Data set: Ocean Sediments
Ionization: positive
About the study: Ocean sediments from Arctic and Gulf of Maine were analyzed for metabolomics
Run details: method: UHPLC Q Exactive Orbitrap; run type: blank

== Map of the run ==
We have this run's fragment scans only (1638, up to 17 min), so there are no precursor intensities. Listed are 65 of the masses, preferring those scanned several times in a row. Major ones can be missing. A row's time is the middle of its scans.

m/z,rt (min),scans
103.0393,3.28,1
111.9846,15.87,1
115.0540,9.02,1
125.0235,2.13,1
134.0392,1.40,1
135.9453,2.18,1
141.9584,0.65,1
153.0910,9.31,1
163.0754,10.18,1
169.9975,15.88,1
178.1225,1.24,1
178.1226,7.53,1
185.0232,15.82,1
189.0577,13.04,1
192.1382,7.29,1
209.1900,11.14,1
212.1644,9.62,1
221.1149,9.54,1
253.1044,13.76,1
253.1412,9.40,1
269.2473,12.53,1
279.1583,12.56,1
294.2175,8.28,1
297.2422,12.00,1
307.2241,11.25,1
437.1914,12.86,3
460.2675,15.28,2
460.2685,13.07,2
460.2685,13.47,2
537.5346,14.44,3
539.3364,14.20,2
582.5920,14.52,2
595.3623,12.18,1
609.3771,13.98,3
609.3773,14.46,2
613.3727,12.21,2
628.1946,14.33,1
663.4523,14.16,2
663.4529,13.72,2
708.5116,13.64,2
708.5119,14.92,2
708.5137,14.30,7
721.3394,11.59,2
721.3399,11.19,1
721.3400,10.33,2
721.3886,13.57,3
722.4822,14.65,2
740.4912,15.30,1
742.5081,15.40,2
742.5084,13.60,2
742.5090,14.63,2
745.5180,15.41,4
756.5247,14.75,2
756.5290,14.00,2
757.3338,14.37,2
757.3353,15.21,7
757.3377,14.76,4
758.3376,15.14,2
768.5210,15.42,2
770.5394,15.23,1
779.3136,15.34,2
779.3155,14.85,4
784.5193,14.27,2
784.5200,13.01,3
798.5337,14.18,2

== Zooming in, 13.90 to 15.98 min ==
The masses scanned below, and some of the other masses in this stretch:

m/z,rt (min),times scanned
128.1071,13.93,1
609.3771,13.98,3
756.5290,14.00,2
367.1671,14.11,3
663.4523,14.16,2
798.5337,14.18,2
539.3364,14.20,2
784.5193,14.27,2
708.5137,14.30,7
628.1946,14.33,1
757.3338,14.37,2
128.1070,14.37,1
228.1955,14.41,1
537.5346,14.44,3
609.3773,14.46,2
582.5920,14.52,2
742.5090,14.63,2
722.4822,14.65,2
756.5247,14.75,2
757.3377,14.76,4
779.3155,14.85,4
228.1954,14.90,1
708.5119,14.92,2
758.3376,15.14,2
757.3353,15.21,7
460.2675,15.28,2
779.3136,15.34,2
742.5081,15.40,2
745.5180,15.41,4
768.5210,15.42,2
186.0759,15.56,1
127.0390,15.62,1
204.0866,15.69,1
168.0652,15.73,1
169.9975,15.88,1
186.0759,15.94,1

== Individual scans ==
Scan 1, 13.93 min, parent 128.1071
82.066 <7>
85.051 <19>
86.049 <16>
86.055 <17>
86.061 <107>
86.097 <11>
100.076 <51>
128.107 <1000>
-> Composition C7H14NO+; not identified further.
Fragment ions: 82.066 = C5H8N+ loss of C2H6O; 86.061 = C4H8NO+ loss of C3H6; 86.097 = C5H12N+ loss of C2H2O; 100.076 = C5H10NO+ loss of C2H4; 128.107 = precursor

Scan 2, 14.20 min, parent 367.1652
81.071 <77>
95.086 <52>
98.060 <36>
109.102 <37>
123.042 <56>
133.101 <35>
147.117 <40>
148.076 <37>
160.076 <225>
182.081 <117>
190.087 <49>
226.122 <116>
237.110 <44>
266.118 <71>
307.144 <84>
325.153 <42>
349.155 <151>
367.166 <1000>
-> C21H23N2O4+ fits the precursor's mass; [M+H]+ of C21H22N2O4. Structure not assigned.
Fragment ions: 81.071 = C6H9+; 95.086 = C7H11+; 98.060 = C5H8NO+; 109.102 = C8H13+; 133.101 = C10H13+; 147.117 = C11H15+; 148.076 = C9H10NO+; 160.076 = C10H10NO+; 182.081 = C9H12NO3+; 190.087 = C11H12NO2+; 226.122 = C15H16NO+; 266.118 = C17H16NO2+; 349.155 = C21H21N2O3+ loss of H2O; 367.166 = precursor

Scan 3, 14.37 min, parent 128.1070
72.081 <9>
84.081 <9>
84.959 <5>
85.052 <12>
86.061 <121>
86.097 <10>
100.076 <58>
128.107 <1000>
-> Composition C7H14NO+; not identified further.
Fragment ions: 72.081 = C4H10N+ loss of C3H4O; 84.081 = C5H10N+ loss of C2H4O; 86.061 = C4H8NO+ loss of C3H6; 86.097 = C5H12N+ loss of C2H2O; 100.076 = C5H10NO+ loss of C2H4; 128.107 = precursor

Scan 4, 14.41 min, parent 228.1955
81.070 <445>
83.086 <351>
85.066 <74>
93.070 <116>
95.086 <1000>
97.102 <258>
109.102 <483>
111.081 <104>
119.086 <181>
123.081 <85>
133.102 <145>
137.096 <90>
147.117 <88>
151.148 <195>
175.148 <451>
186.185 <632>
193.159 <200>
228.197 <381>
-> Composition C13H26NO2+; not identified further. Likely class: Fatty Acyls.
Fragment ions: 81.070 = C6H9+; 83.086 = C6H11+; 85.066 = C5H9O+; 93.070 = C7H9+; 95.086 = C7H11+; 97.102 = C7H13+; 109.102 = C8H13+; 111.081 = C7H11O+; 119.086 = C9H11+; 123.081 = C8H11O+; 133.102 = C10H13+; 147.117 = C11H15+; 151.148 = C11H19+ loss of C2H7NO2; 175.148 = C13H19+ loss of 2 H2O + NH3; 186.185 = C11H24NO+ loss of C2H2O; 193.159 = C13H21O+ loss of H2O + NH3; 228.197 = precursor

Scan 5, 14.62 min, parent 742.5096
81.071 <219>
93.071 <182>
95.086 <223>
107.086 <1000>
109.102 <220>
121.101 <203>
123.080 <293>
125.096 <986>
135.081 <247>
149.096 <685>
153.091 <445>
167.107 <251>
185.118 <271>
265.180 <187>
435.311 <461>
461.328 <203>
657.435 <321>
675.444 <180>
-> [M+NH4]+ of C40H68O11: Nigericin, COC1CC(CC2CCC(C)C(C(C)C(=O)O)O2)OC2(OC(C)(C3CCC(C)(C4OC(C5OC(O)(CO)C(C)CC5C)CC4C)O3)CC2C)C1C, or an isomer much like it.
Fragment ions: 81.071 = C6H9+; 93.071 = C7H9+; 95.086 = C7H11+; 107.086 = C8H11+; 109.102 = C8H13+; 121.101 = C9H13+; 123.080 = C8H11O+; 125.096 = C8H13O+; 135.081 = C9H11O+; 149.096 = C10H13O+; 153.091 = C9H13O2+; 167.107 = C10H15O2+; 185.118 = C10H17O3+; 265.180 = C16H25O3+; 435.311 = C26H43O5+; 461.328 = C28H45O5+
Ranked candidates for C40H68O11 [M+NH4]+: Nigericin, COC1CC(CC2CCC(C)C(C(C)C(=O)O)O2)OC2(OC(C)(C3CCC(C)(C4OC(C5OC(O)(CO)C(C)CC5C)CC4C)O3)CC2C)C1C 0.19; Abierixin, COC1CC(CC(O)CCC(C)C=C(C)C(=O)O)OC2(OC(C)(C3CCC(C)(C4OC(C5OC(O)(CO)C(C)CC5C)CC4C)O3)CC2C)C1C 0.06; COC(=O)C(C)C1OC(CC2CC(O)C(C)C3(O2)OC(C)(C2CCC(C)(C4OC(C5OC(O)(CO)C(C)CC5C)CC4C)O2)CC3C)CCC1C (in silico) 0.04; none of these 0.71

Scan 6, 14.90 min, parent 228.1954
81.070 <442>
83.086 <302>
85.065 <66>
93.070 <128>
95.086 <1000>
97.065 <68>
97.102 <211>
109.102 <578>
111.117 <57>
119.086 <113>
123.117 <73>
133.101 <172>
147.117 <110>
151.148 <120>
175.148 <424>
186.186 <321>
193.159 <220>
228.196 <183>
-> Composition C13H26NO2+; not identified further. Likely class: Fatty Acyls.
Fragment ions: 81.070 = C6H9+; 83.086 = C6H11+; 85.065 = C5H9O+; 93.070 = C7H9+; 95.086 = C7H11+; 97.065 = C6H9O+; 97.102 = C7H13+; 109.102 = C8H13+; 111.117 = C8H15+; 119.086 = C9H11+; 123.117 = C9H15+; 133.101 = C10H13+; 147.117 = C11H15+; 151.148 = C11H19+ loss of C2H7NO2; 175.148 = C13H19+ loss of 2 H2O + NH3; 186.186 = C11H24NO+ loss of C2H2O; 193.159 = C13H21O+ loss of H2O + NH3; 228.196 = precursor

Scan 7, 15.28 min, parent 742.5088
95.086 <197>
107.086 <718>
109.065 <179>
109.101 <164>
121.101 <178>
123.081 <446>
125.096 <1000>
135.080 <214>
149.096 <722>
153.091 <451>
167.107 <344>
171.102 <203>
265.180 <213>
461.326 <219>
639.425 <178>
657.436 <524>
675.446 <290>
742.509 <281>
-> [M+NH4]+ of C40H68O11: Nigericin, COC1CC(CC2CCC(C)C(C(C)C(=O)O)O2)OC2(OC(C)(C3CCC(C)(C4OC(C5OC(O)(CO)C(C)CC5C)CC4C)O3)CC2C)C1C, or an isomer much like it.
Fragment ions: 95.086 = C7H11+; 107.086 = C8H11+; 109.065 = C7H9O+; 109.101 = C8H13+; 121.101 = C9H13+; 123.081 = C8H11O+; 125.096 = C8H13O+; 135.080 = C9H11O+; 149.096 = C10H13O+; 153.091 = C9H13O2+; 167.107 = C10H15O2+; 171.102 = C9H15O3+; 265.180 = C16H25O3+; 461.326 = C28H45O5+; 639.425 = C39H59O7+; 657.436 = C39H61O8+; 742.509 = precursor
Ranked candidates for C40H68O11 [M+NH4]+: Nigericin, COC1CC(CC2CCC(C)C(C(C)C(=O)O)O2)OC2(OC(C)(C3CCC(C)(C4OC(C5OC(O)(CO)C(C)CC5C)CC4C)O3)CC2C)C1C 0.40; Abierixin, COC1CC(CC(O)CCC(C)C=C(C)C(=O)O)OC2(OC(C)(C3CCC(C)(C4OC(C5OC(O)(CO)C(C)CC5C)CC4C)O3)CC2C)C1C 0.12; CC1CC(C)C(O)(CO)OC1C1CC(C)C(C2(C)CCC(C3(C)CC(C)C4(OC(CC5CCC(C)C(C(C)C(=O)O)O5)CC(CO)C4C)O3)O2)O1 0.04; none of these 0.44

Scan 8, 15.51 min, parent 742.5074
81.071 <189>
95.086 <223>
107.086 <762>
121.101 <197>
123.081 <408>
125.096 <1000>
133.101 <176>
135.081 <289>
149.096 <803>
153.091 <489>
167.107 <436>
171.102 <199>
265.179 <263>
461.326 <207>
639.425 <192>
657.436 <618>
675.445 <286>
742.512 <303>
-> [M+NH4]+ of C40H68O11: Nigericin, COC1CC(CC2CCC(C)C(C(C)C(=O)O)O2)OC2(OC(C)(C3CCC(C)(C4OC(C5OC(O)(CO)C(C)CC5C)CC4C)O3)CC2C)C1C, or an isomer much like it.
Fragment ions: 81.071 = C6H9+; 95.086 = C7H11+; 107.086 = C8H11+; 121.101 = C9H13+; 123.081 = C8H11O+; 125.096 = C8H13O+; 133.101 = C10H13+; 135.081 = C9H11O+; 149.096 = C10H13O+; 153.091 = C9H13O2+; 167.107 = C10H15O2+; 171.102 = C9H15O3+; 461.326 = C28H45O5+; 657.436 = C39H61O8+; 742.512 = precursor
Ranked candidates for C40H68O11 [M+NH4]+: Nigericin, COC1CC(CC2CCC(C)C(C(C)C(=O)O)O2)OC2(OC(C)(C3CCC(C)(C4OC(C5OC(O)(CO)C(C)CC5C)CC4C)O3)CC2C)C1C 0.40; Abierixin, COC1CC(CC(O)CCC(C)C=C(C)C(=O)O)OC2(OC(C)(C3CCC(C)(C4OC(C5OC(O)(CO)C(C)CC5C)CC4C)O3)CC2C)C1C 0.12; CC1CC(C)C(O)(CO)OC1C1CC(C)C(C2(C)CCC(C3(C)CC(C)C4(OC(CC5CCC(C)C(C(C)C(=O)O)O5)CC(CO)C4C)O3)O2)O1 0.04; none of these 0.44

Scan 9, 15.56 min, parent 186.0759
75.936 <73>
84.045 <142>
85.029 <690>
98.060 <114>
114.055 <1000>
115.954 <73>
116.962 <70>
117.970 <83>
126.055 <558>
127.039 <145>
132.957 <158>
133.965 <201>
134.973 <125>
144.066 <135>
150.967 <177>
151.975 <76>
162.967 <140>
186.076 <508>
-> Composition C8H12NO4+; not identified further.
Fragment ions: 84.045 = C4H6NO+; 85.029 = C4H5O2+; 98.060 = C5H8NO+ loss of C3H4O3; 114.055 = C5H8NO2+ loss of C3H4O2; 126.055 = C6H8NO2+ loss of C2H4O2; 127.039 = C6H7O3+ loss of C2H5NO; 144.066 = C6H10NO3+ loss of C2H2O; 186.076 = precursor

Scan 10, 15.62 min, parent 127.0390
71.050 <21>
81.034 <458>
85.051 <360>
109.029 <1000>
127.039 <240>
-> Composition C6H7O3+; not identified further. Likely class: Phenols.
Fragment ions: 81.034 = C5H5O+ loss of CH2O2; 109.029 = C6H5O2+ loss of H2O; 127.039 = precursor

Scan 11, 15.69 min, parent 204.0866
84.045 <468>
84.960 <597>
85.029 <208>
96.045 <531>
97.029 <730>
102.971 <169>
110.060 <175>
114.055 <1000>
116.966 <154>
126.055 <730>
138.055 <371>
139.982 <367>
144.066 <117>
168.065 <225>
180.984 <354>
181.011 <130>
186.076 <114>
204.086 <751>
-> Composition C8H14NO5+; not identified further.
Fragment ions: 84.045 = C4H6NO+; 85.029 = C4H5O2+; 96.045 = C5H6NO+; 97.029 = C5H5O2+; 110.060 = C6H8NO+ loss of C2H6O4; 114.055 = C5H8NO2+ loss of C3H6O3; 126.055 = C6H8NO2+ loss of C2H6O3; 138.055 = C7H8NO2+; 144.066 = C6H10NO3+ loss of C2H4O2; 168.065 = C8H10NO3+ loss of 2 H2O; 186.076 = C8H12NO4+ loss of H2O; 204.086 = precursor
Ranked candidates: CC1=NC2C(O1)OC(CO)C(O)C2O as [M+H]+ 0.20; N-acetylglucosamine, CC(=O)NC1C(O)OC(CO)C(O)C1O as [M+H-H2O]+ 0.05; none of these 0.75

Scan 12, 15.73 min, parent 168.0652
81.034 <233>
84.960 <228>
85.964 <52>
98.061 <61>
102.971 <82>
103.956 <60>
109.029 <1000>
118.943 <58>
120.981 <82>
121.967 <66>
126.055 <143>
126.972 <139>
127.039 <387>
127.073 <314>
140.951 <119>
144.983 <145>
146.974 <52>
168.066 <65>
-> Composition C8H10NO3+; not identified further.
Fragment ions: 81.034 = C5H5O+ loss of C3H5NO2; 98.061 = C5H8NO+ loss of C3H2O2; 109.029 = C6H5O2+ loss of C2H5NO; 126.055 = C6H8NO2+ loss of C2H2O; 127.039 = C6H7O3+ loss of C2H3N; 168.066 = precursor

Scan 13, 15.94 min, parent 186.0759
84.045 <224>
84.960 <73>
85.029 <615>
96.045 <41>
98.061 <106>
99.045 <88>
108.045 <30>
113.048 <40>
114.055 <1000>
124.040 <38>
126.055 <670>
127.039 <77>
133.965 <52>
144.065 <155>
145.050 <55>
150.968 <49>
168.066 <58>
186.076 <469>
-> Composition C8H12NO4+; not identified further.
Fragment ions: 84.045 = C4H6NO+; 85.029 = C4H5O2+; 96.045 = C5H6NO+ loss of C3H6O3; 98.061 = C5H8NO+ loss of C3H4O3; 99.045 = C5H7O2+ loss of C3H5NO2; 114.055 = C5H8NO2+ loss of C3H4O2; 126.055 = C6H8NO2+ loss of C2H4O2; 127.039 = C6H7O3+ loss of C2H5NO; 144.065 = C6H10NO3+ loss of C2H2O; 145.050 = C6H9O4+ loss of C2H3N; 168.066 = C8H10NO3+ loss of H2O; 186.076 = precursor

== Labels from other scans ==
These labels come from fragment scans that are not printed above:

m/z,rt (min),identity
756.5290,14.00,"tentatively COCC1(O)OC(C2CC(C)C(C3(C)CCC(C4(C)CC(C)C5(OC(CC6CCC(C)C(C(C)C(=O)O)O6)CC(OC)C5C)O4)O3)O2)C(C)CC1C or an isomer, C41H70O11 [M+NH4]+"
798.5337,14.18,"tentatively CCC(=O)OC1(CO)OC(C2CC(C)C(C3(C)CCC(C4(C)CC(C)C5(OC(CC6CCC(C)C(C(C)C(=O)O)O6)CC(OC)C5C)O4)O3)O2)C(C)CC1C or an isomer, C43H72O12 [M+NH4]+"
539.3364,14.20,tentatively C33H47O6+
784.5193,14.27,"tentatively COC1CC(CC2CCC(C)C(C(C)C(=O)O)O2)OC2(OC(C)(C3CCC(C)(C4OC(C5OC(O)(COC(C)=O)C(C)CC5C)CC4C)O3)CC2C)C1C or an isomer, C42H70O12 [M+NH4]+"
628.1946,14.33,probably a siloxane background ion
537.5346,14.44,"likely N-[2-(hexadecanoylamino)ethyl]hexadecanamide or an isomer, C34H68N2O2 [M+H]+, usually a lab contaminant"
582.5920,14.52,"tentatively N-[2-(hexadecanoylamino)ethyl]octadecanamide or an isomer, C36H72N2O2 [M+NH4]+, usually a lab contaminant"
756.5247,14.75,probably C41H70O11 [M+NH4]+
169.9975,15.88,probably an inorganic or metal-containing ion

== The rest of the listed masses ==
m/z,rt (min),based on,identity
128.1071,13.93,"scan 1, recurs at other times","C7H14NO+ (perhaps background, or a peak's tail)"
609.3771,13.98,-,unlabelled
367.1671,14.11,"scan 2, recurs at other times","probably C21H22N2O4 [M+H]+ (perhaps background, or a peak's tail)"
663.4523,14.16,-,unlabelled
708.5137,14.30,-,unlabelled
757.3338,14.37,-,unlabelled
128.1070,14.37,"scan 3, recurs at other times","C7H14NO+ (perhaps background, or a peak's tail)"
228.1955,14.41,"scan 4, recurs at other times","C13H26NO2+ (perhaps background, or a peak's tail)"
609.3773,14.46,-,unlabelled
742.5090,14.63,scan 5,"Nigericin or an isomer, C40H68O11 [M+NH4]+"
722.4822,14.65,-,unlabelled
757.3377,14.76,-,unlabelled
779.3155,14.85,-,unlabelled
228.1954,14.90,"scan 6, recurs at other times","C13H26NO2+ (perhaps background, or a peak's tail)"
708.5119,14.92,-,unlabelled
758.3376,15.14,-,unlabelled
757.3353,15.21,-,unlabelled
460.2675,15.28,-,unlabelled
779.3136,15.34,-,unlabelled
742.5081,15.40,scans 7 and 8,"Nigericin or an isomer, C40H68O11 [M+NH4]+"
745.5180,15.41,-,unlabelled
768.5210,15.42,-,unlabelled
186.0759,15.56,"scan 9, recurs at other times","C8H12NO4+ (perhaps background, or a peak's tail)"
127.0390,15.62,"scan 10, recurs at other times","C6H7O3+ (perhaps background, or a peak's tail)"
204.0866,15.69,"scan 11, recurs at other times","C8H14NO5+ (perhaps background, or a peak's tail)"
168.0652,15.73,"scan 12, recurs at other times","C8H10NO3+ (perhaps background, or a peak's tail)"
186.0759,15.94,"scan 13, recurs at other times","C8H12NO4+ (perhaps background, or a peak's tail)"